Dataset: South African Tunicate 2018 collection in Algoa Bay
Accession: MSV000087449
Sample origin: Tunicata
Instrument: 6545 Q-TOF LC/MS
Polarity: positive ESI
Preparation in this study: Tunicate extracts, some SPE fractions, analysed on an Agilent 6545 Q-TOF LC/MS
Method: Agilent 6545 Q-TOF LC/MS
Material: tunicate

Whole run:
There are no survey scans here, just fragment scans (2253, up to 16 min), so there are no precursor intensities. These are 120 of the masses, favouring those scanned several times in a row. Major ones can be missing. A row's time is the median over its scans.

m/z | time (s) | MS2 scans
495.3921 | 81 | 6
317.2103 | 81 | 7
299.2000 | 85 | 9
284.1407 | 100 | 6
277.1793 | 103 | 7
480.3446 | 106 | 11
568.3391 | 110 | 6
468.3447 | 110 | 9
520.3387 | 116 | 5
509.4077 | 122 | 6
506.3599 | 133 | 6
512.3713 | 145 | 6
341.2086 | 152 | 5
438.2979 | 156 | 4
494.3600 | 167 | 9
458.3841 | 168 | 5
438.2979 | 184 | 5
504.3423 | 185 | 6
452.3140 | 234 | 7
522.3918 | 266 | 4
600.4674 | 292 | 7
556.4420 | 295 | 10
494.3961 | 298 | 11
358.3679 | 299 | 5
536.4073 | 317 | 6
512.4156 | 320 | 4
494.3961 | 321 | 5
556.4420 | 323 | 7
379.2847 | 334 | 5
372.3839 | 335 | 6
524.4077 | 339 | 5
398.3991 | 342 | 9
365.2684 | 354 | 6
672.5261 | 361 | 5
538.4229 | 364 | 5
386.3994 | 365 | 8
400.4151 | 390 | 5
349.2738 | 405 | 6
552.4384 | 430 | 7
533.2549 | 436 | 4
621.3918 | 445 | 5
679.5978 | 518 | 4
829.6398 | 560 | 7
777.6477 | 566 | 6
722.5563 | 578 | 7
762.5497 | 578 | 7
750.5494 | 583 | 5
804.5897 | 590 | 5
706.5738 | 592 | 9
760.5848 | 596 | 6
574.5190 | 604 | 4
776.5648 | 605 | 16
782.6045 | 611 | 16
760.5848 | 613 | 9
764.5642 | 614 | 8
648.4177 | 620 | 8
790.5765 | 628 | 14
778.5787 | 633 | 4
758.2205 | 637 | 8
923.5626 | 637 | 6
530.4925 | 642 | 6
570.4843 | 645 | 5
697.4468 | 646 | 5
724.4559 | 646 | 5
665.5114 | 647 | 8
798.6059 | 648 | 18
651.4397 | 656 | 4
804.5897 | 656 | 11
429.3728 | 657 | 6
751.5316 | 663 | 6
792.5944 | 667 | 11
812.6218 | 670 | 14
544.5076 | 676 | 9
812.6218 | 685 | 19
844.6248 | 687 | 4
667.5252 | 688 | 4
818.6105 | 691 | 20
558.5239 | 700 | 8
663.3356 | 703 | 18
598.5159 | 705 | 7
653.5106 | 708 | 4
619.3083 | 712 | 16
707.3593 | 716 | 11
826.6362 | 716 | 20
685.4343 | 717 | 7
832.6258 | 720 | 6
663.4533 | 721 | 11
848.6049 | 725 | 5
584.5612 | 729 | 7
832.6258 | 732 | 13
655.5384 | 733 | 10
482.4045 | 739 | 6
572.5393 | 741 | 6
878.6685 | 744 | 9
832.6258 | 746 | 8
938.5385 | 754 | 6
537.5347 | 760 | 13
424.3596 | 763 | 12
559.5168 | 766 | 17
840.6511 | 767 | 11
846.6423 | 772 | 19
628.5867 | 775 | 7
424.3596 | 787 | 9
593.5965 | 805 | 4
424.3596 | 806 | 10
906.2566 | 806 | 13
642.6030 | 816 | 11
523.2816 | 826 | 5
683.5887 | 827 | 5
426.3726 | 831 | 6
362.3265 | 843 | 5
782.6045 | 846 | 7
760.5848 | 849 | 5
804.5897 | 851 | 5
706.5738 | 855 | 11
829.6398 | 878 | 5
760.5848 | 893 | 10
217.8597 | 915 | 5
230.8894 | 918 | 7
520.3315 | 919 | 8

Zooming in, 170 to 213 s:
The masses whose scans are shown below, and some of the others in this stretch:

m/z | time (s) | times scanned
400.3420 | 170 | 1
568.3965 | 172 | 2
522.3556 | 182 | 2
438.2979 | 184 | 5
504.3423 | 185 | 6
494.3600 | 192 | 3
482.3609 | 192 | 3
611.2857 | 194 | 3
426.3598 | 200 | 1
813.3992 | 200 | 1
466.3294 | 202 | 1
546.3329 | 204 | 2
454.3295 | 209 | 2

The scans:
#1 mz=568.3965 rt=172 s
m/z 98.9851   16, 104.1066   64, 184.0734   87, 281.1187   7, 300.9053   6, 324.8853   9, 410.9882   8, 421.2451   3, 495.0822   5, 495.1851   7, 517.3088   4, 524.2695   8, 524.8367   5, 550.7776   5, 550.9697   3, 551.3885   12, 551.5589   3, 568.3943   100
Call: Ion C28H59NO8P+, likely [M+H]+ of C28H58NO8P; structure open. Confidence 0.72. Likely class: Glycerophospholipids.
Peak formulas, by exact mass:
- 568.3943: precursor
- 184.0734: C5H15NO4P+
- 104.1066: C5H14NO+
Structure candidates, most likely first:
- CCCCCCCCCCCCCCCCOCC(COP(=O)(O)OCC[N+](C)(C)C)OCCCC(=O)O as [M]+ (0.08)
- CCCCCCCCCCOCC(COP(=O)([O-])OCC[N+](C)(C)C)OCCCCCCCCCC(=O)O as [M+H]+ (in silico) (0.04)
- CCCCCCCCCCCCCCCCCCCC(=O)C(OP(=O)([O-])OCC[N+](C)(C)C)C(CO)OO as [M+H]+ (0.03)
- CCCCCCCCCCCCCCCCCCOCC(COP(=O)(O)OCC[N+](C)(C)C)OC(=O)OC as [M]+ (0.03)
- something else (0.82)

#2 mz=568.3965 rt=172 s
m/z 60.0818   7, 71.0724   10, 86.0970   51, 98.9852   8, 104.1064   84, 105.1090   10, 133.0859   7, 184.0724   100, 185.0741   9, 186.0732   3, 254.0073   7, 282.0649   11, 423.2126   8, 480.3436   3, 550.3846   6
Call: A weak lead: LPC 20:0;O, C28H58NO8P, [M+H]+. Confidence 0.50.
Peak formulas, by exact mass:
- 550.3846: C28H57NO7P+ (H2O lost)
- 184.0724: C5H15NO4P+
- 104.1064: C5H14NO+
- 86.0970: C5H12N+

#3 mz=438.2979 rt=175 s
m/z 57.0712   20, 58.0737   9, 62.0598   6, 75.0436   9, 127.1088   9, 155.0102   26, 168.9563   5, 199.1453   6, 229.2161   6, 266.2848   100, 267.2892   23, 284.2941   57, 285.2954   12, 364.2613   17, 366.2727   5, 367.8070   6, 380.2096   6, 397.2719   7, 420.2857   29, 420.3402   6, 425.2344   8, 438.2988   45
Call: Ion C21H45NO6P+, likely [M+H]+ of C21H44NO6P; structure open. Confidence 0.91. Likely class: Glycerophospholipids.
Peak formulas, by exact mass:
- 438.2988: precursor
- 420.2857: C21H43NO5P+ (H2O lost)
- 397.2719: C19H42O6P+ (C2H3N lost)
- 364.2613: C18H39NO4P+ (C3H6O2 lost)
- 284.2941: C18H38NO+ (C3H7O5P lost)
- 266.2848: C18H36N+ (C3H9O6P lost)
- 229.2161: C14H29O2+
- 155.0102: C3H8O5P+
- 75.0436: C3H7O2+
- 62.0598: C2H8NO+

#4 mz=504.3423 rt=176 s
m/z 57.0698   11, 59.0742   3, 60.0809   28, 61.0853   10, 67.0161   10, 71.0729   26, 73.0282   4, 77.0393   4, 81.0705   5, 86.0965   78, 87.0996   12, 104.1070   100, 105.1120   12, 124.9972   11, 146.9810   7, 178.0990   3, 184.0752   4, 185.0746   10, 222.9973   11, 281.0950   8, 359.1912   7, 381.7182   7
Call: Likely the lipid LPC O-16:0 (C24H52NO6P, [M+Na]+). Confidence 0.72.
Peak formulas, by exact mass:
- 146.9810: C2H5NaO4P+
- 104.1070: C5H14NO+
- 86.0965: C5H12N+
- 81.0705: C6H9+
- 77.0393: C6H5+
- 67.0161: C2H4NaO+
- 60.0809: C3H10N+
- 57.0698: C4H9+

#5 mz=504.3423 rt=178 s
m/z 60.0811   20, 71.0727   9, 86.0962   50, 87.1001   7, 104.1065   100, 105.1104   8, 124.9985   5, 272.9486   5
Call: Likely the lipid LPC O-16:0 (C24H52NO6P, [M+Na]+). Confidence 0.74.
Peak formulas, by exact mass:
- 104.1065: C5H14NO+
- 86.0962: C5H12N+
- 60.0811: C3H10N+

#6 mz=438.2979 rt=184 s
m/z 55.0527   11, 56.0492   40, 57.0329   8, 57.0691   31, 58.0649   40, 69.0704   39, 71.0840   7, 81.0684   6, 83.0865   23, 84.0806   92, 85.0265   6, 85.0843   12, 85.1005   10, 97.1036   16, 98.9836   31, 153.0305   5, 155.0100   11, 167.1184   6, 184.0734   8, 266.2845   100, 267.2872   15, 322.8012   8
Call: A weak lead: LPE O-16:1, C21H44NO6P, [M+H]+. Confidence 0.76.
Peak formulas, by exact mass:
- 266.2845: C18H36N+ (C3H9O6P lost)
- 184.0734: C5H15NO4P+
- 155.0100: C3H8O5P+
- 153.0305: C4H10O4P+
- 98.9836: H4O4P+
- 85.1005: C6H13+
- 84.0806: C5H10N+
- 69.0704: C5H9+
- 58.0649: C3H8N+
- 57.0691: C4H9+
- 57.0329: C3H5O+
- 56.0492: C3H6N+

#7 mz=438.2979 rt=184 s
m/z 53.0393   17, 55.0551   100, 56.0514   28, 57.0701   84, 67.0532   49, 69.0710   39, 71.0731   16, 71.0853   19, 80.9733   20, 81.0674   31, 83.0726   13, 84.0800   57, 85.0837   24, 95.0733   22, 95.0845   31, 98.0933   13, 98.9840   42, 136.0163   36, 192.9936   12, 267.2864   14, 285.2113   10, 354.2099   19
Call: Composition C21H45NO6P+; not identified further. A better scan would help confirm this. Confidence 0.95.
Peak formulas, by exact mass:
- 136.0163: C3H7NO3P+
- 98.9840: H4O4P+
- 95.0845: C7H11+
- 84.0800: C5H10N+
- 80.9733: H2O3P+
- 71.0853: C5H11+
- 67.0532: C5H7+
- 57.0701: C4H9+
- 53.0393: C4H5+

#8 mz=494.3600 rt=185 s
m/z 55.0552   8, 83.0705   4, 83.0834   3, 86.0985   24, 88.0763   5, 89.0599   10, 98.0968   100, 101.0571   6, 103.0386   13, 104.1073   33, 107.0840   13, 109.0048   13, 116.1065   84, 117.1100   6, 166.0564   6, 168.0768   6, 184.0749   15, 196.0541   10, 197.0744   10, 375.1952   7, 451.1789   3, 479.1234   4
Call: Likely the lipid LPC O-17:1 (C25H52NO6P, [M+H]+). Confidence 0.75.
Peak formulas, by exact mass:
- 116.1065: C6H14NO+
- 109.0048: C2H6O3P+
- 104.1073: C5H14NO+
- 103.0386: C4H7O3+
- 98.0968: C6H12N+
- 88.0763: C4H10NO+

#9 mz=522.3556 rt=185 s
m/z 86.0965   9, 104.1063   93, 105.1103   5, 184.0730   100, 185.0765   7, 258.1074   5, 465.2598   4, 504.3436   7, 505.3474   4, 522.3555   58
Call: Fragments are those of a lysophosphatidylcholine. Mass fits LPC 18:1, C26H52NO7P, as [M+H]+.
Peak formulas, by exact mass:
- 522.3555: precursor
- 504.3436: C26H51NO6P+ (H2O lost)
- 184.0730: C5H15NO4P+
- 104.1063: C5H14NO+
- 86.0965: C5H12N+

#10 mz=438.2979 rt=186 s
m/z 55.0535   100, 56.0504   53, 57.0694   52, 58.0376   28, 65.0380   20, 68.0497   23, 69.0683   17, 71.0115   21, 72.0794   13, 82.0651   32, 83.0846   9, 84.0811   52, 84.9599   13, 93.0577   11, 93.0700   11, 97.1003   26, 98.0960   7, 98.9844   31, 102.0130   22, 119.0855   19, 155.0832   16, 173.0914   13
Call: Tentative composition C21H45NO6P+. Confidence 0.58.
Peak formulas, by exact mass:
- 155.0832: C5H16O3P+
- 119.0855: C9H11+
- 98.9844: H4O4P+
- 98.0960: C6H12N+
- 97.1003: C7H13+
- 93.0700: C7H9+
- 93.0577: C6H7N+•
- 84.0811: C5H10N+
- 83.0846: C6H11+
- 82.0651: C5H8N+
- 68.0497: C4H6N+
- 65.0380: C5H5+
- 57.0694: C4H9+
- 55.0535: C4H7+

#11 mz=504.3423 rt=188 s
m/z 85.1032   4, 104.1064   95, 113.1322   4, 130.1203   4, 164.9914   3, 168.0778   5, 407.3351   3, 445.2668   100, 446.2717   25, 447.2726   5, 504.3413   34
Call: Elutes with scan 9, and together they fit one molecule, C26H52NO7P, as [M+H]+ there and [M+H-H2O]+ here. Without that clue: A weak lead: LPC O-16:0, C24H52NO6P, [M+Na]+. Confidence 0.62.
Peak formulas, by exact mass:
- 504.3413: precursor
- 445.2668: C21H43NaO6P+ (C3H9N lost)
- 104.1064: C5H14NO+

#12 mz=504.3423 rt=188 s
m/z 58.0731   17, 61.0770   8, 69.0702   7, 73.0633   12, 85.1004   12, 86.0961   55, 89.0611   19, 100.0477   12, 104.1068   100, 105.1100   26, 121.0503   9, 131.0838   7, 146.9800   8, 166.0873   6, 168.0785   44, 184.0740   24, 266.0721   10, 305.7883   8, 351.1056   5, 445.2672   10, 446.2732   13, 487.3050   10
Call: Elutes with scan 9, and together they fit one molecule, C26H52NO7P, as [M+H]+ there and [M+H-H2O]+ here. From this scan alone: A weak lead: LPC O-16:0, C24H52NO6P, [M+Na]+. Confidence 0.58.
Peak formulas, by exact mass:
- 445.2672: C21H43NaO6P+ (C3H9N lost)
- 104.1068: C5H14NO+
- 86.0961: C5H12N+
- 85.1004: C6H13+
- 69.0702: C5H9+

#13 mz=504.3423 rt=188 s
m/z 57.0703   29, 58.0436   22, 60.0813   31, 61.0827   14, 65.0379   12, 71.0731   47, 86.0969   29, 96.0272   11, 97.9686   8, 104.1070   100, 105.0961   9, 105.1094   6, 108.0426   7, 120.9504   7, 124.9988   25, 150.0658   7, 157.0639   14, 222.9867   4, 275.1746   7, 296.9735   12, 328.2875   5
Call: Appears at about the same time as scan 9, and together they fit one molecule, C26H52NO7P, as [M+H]+ there and [M+H-H2O]+ here. Without that clue: A weak lead: LPC O-16:0, C24H52NO6P, [M+Na]+. Confidence 0.56.
Peak formulas, by exact mass:
- 157.0639: C11H9O+
- 104.1070: C5H14NO+
- 86.0969: C5H12N+
- 65.0379: C5H5+
- 60.0813: C3H10N+
- 57.0703: C4H9+

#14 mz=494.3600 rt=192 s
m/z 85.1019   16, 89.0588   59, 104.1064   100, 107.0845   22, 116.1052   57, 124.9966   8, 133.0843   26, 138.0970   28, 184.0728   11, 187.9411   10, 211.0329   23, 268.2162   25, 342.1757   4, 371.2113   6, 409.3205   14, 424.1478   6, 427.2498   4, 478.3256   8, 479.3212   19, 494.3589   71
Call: Likely the lipid LPC O-17:1 (C25H52NO6P, [M+H]+). Confidence 0.75.
Peak formulas, by exact mass:
- 494.3589: precursor
- 478.3256: C24H49NO6P+ (CH4 lost)
- 268.2162: C20H28+•
- 184.0728: C5H15NO4P+
- 107.0845: C8H11+
- 104.1064: C5H14NO+
- 85.1019: C6H13+

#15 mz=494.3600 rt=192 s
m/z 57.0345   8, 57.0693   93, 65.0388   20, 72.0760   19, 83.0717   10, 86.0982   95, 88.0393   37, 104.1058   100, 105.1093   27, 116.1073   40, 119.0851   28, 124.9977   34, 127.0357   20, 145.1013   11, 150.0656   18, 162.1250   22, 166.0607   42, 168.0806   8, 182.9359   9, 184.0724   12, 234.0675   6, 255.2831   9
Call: A weak lead: LPC O-17:1, C25H52NO6P, [M+H]+. Confidence 0.54.
Peak formulas, by exact mass:
- 184.0724: C5H15NO4P+
- 168.0806: C12H10N+
- 145.1013: C11H13+
- 119.0851: C9H11+
- 116.1073: C6H14NO+
- 104.1058: C5H14NO+
- 88.0393: C3H6NO2+
- 65.0388: C5H5+
- 57.0693: C4H9+

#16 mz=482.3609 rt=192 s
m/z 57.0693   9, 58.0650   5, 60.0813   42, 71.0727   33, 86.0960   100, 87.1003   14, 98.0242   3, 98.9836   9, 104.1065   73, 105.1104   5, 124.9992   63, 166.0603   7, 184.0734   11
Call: Ion C24H53NO6P+, likely [M+H]+ of C24H52NO6P; structure open. Confidence 0.82. Likely class: Glycerophospholipids.
Peak formulas, by exact mass:
- 184.0734: C5H15NO4P+
- 124.9992: C2H6O4P+
- 104.1065: C5H14NO+
- 98.9836: H4O4P+
- 86.0960: C5H12N+
- 60.0813: C3H10N+
- 58.0650: C3H8N+
- 57.0693: C4H9+

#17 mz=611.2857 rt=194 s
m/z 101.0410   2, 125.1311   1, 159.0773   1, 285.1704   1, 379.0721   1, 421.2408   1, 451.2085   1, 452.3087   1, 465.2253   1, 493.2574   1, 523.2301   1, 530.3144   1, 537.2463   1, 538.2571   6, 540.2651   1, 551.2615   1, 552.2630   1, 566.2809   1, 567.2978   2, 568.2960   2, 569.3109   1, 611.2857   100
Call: Tentative composition C35H39N4O6+. Confidence 0.84.
Peak formulas, by exact mass:
- 611.2857: precursor
- 567.2978: C34H39N4O4+ (CO2 lost)
- 551.2615: C33H35N4O4+ (C2H4O2 lost)
- 538.2571: C34H36NO5+ (CH3N3O lost)
- 537.2463: C32H33N4O4+ (C3H6O2 lost)
- 523.2301: C31H31N4O4+ (C4H8O2 lost)
- 451.2085: C27H31O6+ (C8H8N4 lost)
Structure candidates for C35H38N4O6 [M+H]+, most likely first:
- C=CC1=C(C)C(=O)NC1=Cc1[nH]c(C=c2[nH]c(=CC3=NC(=O)C(C)=C3C=C)c(C)c2CC(C)C(=O)O)c(CC(C)C(=O)O)c1C (0.20)
- CCC1c2cc3[nH]c4c(c3C)C(=O)C(C(=O)O)c4c3nc(cc4[nH]c(cc(n2)C1C)c(C(C)=O)c4C)C(C)C3CCC(=O)OC (0.07)
- C=C=c1c(C)c(O)[nH]c1=C=c1[nH]c(=Cc2[nH]c(C=c3[nH]c(O)c(C)c3=C=C)c(C)c2CC(C)C(=O)O)c(CC(C)C(=O)O)c1C (0.06)
- something else (0.67)

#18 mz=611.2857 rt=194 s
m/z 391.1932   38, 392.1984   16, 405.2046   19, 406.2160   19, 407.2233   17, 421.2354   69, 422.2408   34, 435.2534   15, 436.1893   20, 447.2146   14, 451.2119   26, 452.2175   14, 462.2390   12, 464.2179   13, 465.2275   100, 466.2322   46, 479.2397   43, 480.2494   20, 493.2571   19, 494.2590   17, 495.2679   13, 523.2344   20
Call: Ion C35H39N4O6+, likely [M+H]+ of C35H38N4O6; structure open. Confidence 0.89. Likely class: Tetrapyrroles and derivatives. A better scan would help confirm this.
Peak formulas, by exact mass:
- 523.2344: C31H31N4O4+ (C4H8O2 lost)
- 479.2397: C29H35O6+ (C6H4N4 lost)
- 465.2275: C29H29N4O2+ (C6H10O4 lost)
- 452.2175: C25H30N3O5+ (C10H9NO lost)
- 436.1893: C29H26NO3+ (C6H13N3O3 lost)
- 435.2534: C29H31N4+ (C6H8O6 lost)
- 406.2160: C29H28NO+
- 391.1932: C28H25NO+•

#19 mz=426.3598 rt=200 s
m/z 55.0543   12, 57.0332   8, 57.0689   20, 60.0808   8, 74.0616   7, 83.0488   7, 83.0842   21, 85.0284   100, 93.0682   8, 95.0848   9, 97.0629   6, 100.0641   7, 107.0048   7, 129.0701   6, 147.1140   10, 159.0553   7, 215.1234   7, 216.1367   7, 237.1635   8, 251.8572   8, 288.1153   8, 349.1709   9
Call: Tentative composition C25H48NO4+. Confidence 0.84. Likely class: Fatty Acyls.
Peak formulas, by exact mass:
- 216.1367: C14H18NO+
- 129.0701: C10H9+
- 95.0848: C7H11+
- 85.0284: C4H5O2+
- 83.0488: C5H7O+
- 60.0808: C3H10N+
- 57.0689: C4H9+
- 57.0332: C3H5O+
- 55.0543: C4H7+

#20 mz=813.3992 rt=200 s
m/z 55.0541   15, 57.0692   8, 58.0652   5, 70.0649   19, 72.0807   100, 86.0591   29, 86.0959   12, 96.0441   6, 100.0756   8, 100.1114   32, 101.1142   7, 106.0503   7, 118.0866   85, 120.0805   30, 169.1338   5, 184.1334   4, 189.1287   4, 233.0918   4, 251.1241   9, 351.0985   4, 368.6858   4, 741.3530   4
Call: Small ions: 169.1338 C9H17N2O+, 120.0805 C8H10N+, 118.0866 C5H12NO2+, 106.0503 C3H8NO3+, 100.1114 C6H14N+, 100.0756 C5H10NO+, 86.0959 C5H12N+, 86.0591 C4H8NO+, 72.0807 C4H10N+, 70.0649 C4H8N+, 58.0652 C3H8N+, 57.0692 C4H9+, 55.0541 C4H7+. No confident formula. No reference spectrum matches.

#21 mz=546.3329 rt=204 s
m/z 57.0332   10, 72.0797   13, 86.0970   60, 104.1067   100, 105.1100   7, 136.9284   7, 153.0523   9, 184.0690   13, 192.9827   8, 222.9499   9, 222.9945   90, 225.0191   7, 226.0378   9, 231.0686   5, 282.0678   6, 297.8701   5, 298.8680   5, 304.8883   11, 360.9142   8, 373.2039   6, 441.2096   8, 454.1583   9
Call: Small ions: 104.1067 C5H14NO+, 86.0970 C5H12N+, 72.0797 C4H10N+, 57.0332 C3H5O+. No confident formula. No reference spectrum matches.

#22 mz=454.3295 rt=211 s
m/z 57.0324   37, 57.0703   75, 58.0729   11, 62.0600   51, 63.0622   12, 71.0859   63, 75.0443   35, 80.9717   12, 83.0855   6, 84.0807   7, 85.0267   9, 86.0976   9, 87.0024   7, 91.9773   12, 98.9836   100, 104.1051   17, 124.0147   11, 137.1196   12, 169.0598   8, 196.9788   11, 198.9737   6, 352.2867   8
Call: Tentative composition C22H49NO6P+. Confidence 0.84. Likely class: Glycerophospholipids.
Peak formulas, by exact mass:
- 124.0147: C2H7NO3P+
- 98.9836: H4O4P+
- 84.0807: C5H10N+
- 83.0855: C6H11+
- 75.0443: C3H7O2+
- 71.0859: C5H11+
- 62.0600: C2H8NO+
- 57.0703: C4H9+
- 57.0324: C3H5O+

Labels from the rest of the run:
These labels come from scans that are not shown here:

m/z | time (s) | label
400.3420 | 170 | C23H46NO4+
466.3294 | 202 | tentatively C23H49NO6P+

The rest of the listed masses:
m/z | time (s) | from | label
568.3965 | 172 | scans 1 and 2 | tentatively LPC 20:0;O, C28H58NO8P [M+H]+
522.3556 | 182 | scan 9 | LPC 18:1, C26H52NO7P [M+H]+
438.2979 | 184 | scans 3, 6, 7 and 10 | tentatively LPE O-16:1, C21H44NO6P [M+H]+
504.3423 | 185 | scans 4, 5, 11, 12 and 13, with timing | likely LPC O-16:0, C24H52NO6P [M+Na]+, though it may just be [M+H-H2O]+ of the molecule that gives 522.3556 (LPC 18:1)
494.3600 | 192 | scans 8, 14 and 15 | likely LPC O-17:1, C25H52NO6P [M+H]+
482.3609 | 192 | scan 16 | probably C24H52NO6P [M+H]+
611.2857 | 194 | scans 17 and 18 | probably C35H38N4O6 [M+H]+
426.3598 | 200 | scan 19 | tentatively C25H48NO4+
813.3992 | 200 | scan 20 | unassigned
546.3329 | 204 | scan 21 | unassigned
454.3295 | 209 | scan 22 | tentatively C22H49NO6P+